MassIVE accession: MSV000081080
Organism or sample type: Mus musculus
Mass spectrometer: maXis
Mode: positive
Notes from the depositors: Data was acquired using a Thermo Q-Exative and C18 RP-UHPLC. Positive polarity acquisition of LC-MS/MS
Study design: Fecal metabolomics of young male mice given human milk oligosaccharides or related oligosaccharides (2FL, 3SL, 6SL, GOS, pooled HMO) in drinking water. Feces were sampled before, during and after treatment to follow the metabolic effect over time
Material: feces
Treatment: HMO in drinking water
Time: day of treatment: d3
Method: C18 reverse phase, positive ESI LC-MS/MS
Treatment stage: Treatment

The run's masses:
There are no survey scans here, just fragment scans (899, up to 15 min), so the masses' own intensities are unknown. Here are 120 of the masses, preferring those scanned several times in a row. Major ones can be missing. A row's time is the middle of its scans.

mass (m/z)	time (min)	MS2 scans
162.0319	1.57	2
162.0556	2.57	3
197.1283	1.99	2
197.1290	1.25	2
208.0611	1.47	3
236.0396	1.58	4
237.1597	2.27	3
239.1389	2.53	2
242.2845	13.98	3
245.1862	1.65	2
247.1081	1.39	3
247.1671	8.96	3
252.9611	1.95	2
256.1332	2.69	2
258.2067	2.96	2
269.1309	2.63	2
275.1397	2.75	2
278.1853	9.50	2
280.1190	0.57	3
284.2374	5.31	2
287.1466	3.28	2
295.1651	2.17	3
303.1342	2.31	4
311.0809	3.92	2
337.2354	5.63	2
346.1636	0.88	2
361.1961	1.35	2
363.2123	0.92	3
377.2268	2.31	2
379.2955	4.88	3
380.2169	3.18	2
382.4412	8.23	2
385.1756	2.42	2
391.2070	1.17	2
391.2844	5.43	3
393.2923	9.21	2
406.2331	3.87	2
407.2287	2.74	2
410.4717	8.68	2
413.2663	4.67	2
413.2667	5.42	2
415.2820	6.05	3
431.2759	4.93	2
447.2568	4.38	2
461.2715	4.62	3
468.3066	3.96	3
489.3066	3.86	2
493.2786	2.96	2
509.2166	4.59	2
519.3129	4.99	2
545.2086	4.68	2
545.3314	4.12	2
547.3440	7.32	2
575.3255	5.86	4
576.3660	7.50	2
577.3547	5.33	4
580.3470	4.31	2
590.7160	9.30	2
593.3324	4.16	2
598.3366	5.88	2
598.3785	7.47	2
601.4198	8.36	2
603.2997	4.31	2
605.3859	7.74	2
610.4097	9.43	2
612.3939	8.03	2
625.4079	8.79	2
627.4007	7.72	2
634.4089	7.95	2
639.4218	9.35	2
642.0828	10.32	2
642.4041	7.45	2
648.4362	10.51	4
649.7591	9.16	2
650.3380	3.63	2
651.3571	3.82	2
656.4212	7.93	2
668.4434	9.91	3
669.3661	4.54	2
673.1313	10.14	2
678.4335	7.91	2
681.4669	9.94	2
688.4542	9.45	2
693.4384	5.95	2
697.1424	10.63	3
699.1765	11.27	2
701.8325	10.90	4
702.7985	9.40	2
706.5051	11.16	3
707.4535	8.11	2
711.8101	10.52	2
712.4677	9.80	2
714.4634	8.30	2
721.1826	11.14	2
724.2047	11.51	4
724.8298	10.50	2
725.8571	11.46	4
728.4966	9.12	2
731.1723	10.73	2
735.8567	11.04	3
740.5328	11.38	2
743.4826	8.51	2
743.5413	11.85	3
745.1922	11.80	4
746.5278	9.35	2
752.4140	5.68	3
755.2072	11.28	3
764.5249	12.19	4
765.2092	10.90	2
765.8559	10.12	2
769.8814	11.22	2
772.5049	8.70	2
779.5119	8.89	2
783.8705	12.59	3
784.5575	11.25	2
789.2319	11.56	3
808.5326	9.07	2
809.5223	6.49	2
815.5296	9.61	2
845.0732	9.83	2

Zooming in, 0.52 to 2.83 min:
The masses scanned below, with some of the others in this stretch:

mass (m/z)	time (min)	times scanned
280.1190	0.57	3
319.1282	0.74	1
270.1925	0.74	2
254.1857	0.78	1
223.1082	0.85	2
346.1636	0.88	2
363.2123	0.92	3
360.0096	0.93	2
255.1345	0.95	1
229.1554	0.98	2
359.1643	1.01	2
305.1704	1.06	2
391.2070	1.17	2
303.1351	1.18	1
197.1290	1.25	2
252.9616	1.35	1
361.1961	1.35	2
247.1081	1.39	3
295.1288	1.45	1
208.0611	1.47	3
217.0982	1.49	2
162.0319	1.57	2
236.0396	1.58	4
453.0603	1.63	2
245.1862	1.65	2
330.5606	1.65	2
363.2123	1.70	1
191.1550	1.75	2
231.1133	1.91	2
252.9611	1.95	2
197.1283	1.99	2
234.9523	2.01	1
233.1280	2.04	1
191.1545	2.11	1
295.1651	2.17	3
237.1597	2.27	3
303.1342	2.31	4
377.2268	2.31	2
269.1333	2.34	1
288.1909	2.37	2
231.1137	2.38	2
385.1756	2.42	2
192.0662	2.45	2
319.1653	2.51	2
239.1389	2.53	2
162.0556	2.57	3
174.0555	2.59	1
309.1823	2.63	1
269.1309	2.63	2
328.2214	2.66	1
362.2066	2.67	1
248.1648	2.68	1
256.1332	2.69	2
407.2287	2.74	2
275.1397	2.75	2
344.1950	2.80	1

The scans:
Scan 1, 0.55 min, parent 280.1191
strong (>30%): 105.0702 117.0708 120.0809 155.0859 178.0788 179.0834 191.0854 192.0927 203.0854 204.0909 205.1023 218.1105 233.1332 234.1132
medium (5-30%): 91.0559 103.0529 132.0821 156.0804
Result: Composition C14H18NO5+; not identified further. This scan alone may not settle the call. Much of the strong signal is not assigned to this ion.

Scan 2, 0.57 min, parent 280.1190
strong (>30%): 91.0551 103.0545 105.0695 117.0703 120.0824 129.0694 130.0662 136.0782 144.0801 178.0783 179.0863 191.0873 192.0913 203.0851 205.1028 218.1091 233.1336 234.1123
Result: Ion formula probably C14H18NO5+. This scan alone may not settle the call. Much of the strong signal is not assigned to this ion.

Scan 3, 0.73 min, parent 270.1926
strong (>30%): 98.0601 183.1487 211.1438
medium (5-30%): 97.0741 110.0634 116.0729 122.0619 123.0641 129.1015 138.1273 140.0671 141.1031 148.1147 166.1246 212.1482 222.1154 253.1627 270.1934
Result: Ion formula probably C12H24N5O2+. This scan alone may not settle the call.

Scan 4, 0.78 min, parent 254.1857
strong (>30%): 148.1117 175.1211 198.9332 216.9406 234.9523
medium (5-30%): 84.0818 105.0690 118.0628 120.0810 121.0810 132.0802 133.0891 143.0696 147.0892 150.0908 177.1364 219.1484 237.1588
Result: Precursor loses NH3 to 237.1588, H2O + NH3 to 219.1484. Small ions: 120.0810 C8H10N+, 84.0818 C5H10N+.

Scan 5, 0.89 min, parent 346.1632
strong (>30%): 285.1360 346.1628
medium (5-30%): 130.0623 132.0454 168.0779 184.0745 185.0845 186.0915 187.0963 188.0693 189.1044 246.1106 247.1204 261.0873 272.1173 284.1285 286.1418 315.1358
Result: Unknown.

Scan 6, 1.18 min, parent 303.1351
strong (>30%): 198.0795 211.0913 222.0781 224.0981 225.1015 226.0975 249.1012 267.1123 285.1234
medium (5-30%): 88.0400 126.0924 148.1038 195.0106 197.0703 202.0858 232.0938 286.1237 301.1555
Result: Ion formula probably C16H19N2O4+. Much of the strong signal is not assigned to this ion.

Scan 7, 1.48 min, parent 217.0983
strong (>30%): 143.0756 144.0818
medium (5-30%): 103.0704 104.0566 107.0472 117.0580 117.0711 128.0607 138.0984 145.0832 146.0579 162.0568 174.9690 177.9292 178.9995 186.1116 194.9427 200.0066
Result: Likely formula C12H12N2O2 ([M+H]+, ion C12H13N2O2+). Confidence 0.76.
Assigned peaks: 117.0580 C8H7N+• | 117.0711 C9H9+ | 144.0818 C10H10N+

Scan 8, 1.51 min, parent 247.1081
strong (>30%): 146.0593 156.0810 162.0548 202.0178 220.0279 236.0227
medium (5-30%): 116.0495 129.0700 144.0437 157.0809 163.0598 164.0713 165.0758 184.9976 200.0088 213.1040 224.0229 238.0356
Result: Likely formula C13H14N2O3 ([M+H]+, ion C13H15N2O3+). Much of the strong signal is not assigned to this ion.

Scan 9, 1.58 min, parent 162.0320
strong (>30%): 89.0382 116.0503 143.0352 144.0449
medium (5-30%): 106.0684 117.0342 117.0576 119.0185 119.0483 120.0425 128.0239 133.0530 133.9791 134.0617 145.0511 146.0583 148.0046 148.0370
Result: No confident match or formula.

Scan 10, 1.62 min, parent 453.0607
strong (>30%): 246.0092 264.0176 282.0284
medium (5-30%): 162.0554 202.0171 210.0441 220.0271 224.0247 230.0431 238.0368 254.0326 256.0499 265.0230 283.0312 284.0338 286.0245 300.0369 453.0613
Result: Tentative formulas, best first: C18H17N2O10S+ 0.30.

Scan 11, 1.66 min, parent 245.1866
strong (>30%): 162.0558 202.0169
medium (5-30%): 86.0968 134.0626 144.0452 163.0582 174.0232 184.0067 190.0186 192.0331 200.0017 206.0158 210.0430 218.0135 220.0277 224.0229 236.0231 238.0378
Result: Small ions: 86.0968 C5H12N+.

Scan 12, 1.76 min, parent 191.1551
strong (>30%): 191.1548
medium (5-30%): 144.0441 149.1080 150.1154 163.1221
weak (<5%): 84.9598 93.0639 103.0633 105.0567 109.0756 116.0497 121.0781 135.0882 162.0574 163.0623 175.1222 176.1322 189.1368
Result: Likely formula C12H18N2 ([M+H]+, ion C12H19N2+). Confidence 0.72.
Assigned peaks: 105.0567 C7H7N+• | 109.0756 C6H9N2+ | 149.1080 C9H13N2+ | 150.1154 C9H14N2+• | 175.1222 C11H15N2+ | 176.1322 C11H16N2+• | 191.1548 precursor

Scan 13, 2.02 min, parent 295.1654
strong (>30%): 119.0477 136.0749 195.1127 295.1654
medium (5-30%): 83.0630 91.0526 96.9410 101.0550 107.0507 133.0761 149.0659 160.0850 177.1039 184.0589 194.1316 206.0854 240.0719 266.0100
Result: Likely formula C15H22N2O4 ([M+H]+, ion C15H23N2O4+).

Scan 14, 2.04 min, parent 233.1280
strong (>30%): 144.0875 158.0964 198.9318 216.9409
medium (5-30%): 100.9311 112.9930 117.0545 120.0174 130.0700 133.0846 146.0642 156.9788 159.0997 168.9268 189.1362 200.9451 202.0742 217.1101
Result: Precursor loses C2H5NO2 to 158.0964. Small ions: 158.0964 C11H12N+.

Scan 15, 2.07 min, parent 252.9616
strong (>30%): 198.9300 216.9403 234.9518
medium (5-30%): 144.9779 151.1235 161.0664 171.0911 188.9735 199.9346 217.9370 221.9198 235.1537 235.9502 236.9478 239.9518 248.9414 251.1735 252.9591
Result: Likely inorganic or metal-containing ion. This scan alone may not settle the call. Confidence 0.78.

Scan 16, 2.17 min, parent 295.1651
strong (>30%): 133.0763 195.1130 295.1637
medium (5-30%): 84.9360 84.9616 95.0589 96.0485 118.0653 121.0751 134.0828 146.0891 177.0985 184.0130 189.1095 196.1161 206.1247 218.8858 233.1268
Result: Ion formula probably C15H23N2O4+. Confidence 0.57.
Assigned peaks: 118.0653 C8H8N+ | 121.0751 C7H9N2+ | 133.0763 C8H9N2+ | 195.1130 C10H15N2O2+ | 295.1637 precursor

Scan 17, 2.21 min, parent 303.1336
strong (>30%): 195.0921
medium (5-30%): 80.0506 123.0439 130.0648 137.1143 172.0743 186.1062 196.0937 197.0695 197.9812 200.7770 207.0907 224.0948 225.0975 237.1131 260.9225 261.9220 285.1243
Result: Ion formula probably C16H19N2O4+. Confidence 0.55.
Assigned peaks: 80.0506 C5H6N+ | 123.0439 C7H7O2+ | 130.0648 C9H8N+ | 195.0921 C13H11N2+ | 197.0695 C9H11NO4+• | 207.0907 C14H11N2+ | 224.0948 C14H12N2O+• | 237.1131 C13H17O4+ | 285.1243 C16H17N2O3+

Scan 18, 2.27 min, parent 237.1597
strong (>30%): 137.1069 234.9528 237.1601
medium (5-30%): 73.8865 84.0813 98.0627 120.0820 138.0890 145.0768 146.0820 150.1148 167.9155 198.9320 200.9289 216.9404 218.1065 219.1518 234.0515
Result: Ion formula probably C13H21N2O2+. Much of the strong signal is not assigned to this ion.

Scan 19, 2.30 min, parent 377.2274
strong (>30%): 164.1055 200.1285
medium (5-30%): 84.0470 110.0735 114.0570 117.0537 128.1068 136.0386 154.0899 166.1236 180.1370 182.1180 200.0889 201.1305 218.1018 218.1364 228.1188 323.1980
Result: Likely formula C17H32N2O7 ([M+H]+, ion C17H33N2O7+). This scan alone may not settle the call. Confidence 0.75.
Assigned peaks: 128.1068 C7H14NO+ | 136.0386 C7H6NO2+ | 166.1236 C10H16NO+ | 182.1180 C10H16NO2+ | 200.1285 C10H18NO3+ | 218.1018 C9H16NO5+ | 323.1980 C17H27N2O4+

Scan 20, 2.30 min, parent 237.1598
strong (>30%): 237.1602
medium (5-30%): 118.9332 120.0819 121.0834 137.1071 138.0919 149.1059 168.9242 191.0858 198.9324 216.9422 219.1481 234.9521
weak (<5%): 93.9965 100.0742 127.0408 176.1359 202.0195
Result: Likely formula C13H20N2O2 ([M+H]+, ion C13H21N2O2+).

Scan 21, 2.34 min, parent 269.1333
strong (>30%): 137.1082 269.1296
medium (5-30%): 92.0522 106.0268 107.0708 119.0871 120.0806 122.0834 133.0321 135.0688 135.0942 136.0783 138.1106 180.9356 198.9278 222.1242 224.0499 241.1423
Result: Small ions: 137.1082 C8H13N2+, 120.0806 C8H10N+, 107.0708 C4H11O3+.

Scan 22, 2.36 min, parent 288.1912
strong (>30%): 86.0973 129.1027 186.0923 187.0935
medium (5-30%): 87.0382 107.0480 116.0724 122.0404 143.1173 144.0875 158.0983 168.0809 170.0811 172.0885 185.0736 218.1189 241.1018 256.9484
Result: Composition C13H26N3O4+; not identified further. This scan alone may not settle the call. Much of the strong signal is not assigned to this ion.

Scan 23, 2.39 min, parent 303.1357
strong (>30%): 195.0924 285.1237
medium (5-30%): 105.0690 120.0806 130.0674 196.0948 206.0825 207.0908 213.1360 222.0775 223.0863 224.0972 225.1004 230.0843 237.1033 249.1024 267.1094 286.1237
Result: [M+H]+ of C16H18N2O4; best candidate, uncertain: Aspergillspin B, OCC(O)C(O)CC(O)c1nccc2c1[nH]c1ccccc12. Confidence 0.58.
Possible structures for C16H18N2O4 [M+H]+ (probability): Aspergillspin B, OCC(O)C(O)CC(O)c1nccc2c1[nH]c1ccccc12 (0.58) | other (0.42)
Assigned peaks: 105.0690 C8H9+ | 120.0806 C8H10N+ | 195.0924 C13H11N2+ | 206.0825 C11H12NO3+ | 207.0908 C14H11N2+ | 222.0775 C11H12NO4+ | 223.0863 C14H11N2O+ | 225.1004 C11H15NO4+• | 237.1033 C15H13N2O+ | 249.1024 C16H13N2O+ | 285.1237 C16H17N2O3+

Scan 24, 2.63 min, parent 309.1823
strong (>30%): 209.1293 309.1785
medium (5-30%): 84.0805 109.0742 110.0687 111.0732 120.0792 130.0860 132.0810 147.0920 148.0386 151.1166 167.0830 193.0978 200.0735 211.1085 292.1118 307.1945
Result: Small ions: 147.0920 C9H11N2+, 132.0810 C9H10N+, 84.0805 C5H10N+.

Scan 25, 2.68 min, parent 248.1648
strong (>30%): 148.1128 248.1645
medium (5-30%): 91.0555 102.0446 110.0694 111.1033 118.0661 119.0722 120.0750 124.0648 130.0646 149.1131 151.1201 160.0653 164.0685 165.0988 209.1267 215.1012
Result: Likely formula C15H21NO2 ([M+H]+, ion C15H22NO2+). Confidence 0.79.
Assigned peaks: 91.0555 C7H7+ | 118.0661 C8H8N+ | 119.0722 C8H9N+• | 130.0646 C9H8N+ | 148.1128 C10H14N+ | 248.1645 precursor

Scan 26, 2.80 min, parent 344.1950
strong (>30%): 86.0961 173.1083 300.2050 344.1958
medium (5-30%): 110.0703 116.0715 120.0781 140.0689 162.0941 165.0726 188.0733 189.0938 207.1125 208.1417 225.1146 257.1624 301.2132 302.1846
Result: Precursor loses C2H2O to 302.1846, CO2 to 300.2050. Small ions: 116.0715 C5H10NO2+, 86.0961 C5H12N+.

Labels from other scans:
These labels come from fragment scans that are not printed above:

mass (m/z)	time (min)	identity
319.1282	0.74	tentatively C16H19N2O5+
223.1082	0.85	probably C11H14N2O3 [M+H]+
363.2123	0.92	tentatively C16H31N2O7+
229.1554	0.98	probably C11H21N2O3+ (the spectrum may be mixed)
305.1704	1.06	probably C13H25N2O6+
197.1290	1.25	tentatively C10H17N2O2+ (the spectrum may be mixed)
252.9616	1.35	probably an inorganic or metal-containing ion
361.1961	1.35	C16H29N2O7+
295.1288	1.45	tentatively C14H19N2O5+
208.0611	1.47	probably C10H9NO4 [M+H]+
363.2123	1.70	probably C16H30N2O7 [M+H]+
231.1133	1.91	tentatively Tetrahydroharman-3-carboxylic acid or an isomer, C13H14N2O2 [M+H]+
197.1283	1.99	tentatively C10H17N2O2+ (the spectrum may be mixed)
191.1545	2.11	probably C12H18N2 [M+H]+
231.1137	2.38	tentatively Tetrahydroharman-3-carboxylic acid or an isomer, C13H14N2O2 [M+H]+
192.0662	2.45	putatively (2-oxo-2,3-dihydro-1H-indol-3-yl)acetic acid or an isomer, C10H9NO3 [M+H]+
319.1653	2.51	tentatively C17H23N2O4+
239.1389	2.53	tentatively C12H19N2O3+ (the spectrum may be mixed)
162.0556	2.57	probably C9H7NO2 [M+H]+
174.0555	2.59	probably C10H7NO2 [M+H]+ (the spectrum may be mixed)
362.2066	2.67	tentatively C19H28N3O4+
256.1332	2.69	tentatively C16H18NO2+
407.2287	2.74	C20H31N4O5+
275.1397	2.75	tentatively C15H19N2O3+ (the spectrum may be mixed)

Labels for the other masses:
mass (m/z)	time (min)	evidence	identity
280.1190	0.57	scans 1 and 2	probably C14H18NO5+ (the spectrum may be mixed)
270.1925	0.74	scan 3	tentatively C12H24N5O2+
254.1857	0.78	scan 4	unknown
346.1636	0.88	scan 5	unknown
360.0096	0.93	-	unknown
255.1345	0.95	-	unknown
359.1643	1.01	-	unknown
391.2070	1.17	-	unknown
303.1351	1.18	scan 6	tentatively C16H19N2O4+ (the spectrum may be mixed)
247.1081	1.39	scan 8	probably C13H14N2O3 [M+H]+ (the spectrum may be mixed)
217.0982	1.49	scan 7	probably C12H12N2O2 [M+H]+
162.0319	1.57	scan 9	unknown
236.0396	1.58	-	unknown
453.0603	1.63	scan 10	unknown
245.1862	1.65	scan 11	unknown
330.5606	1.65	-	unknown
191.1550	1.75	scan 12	probably C12H18N2 [M+H]+
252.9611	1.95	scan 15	probably an inorganic or metal-containing ion
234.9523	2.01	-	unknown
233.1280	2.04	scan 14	unknown
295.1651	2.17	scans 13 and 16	probably C15H22N2O4 [M+H]+
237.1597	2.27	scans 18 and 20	probably C13H20N2O2 [M+H]+
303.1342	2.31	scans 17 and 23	tentatively Aspergillspin B, C16H18N2O4 [M+H]+
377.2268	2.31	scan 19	probably C17H32N2O7 [M+H]+
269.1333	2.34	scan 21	unknown
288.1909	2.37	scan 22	probably C13H26N3O4+ (the spectrum may be mixed)
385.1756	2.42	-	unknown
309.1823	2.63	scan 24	unknown
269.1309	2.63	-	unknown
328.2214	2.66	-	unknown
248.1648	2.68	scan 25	probably C15H21NO2 [M+H]+
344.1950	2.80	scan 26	unknown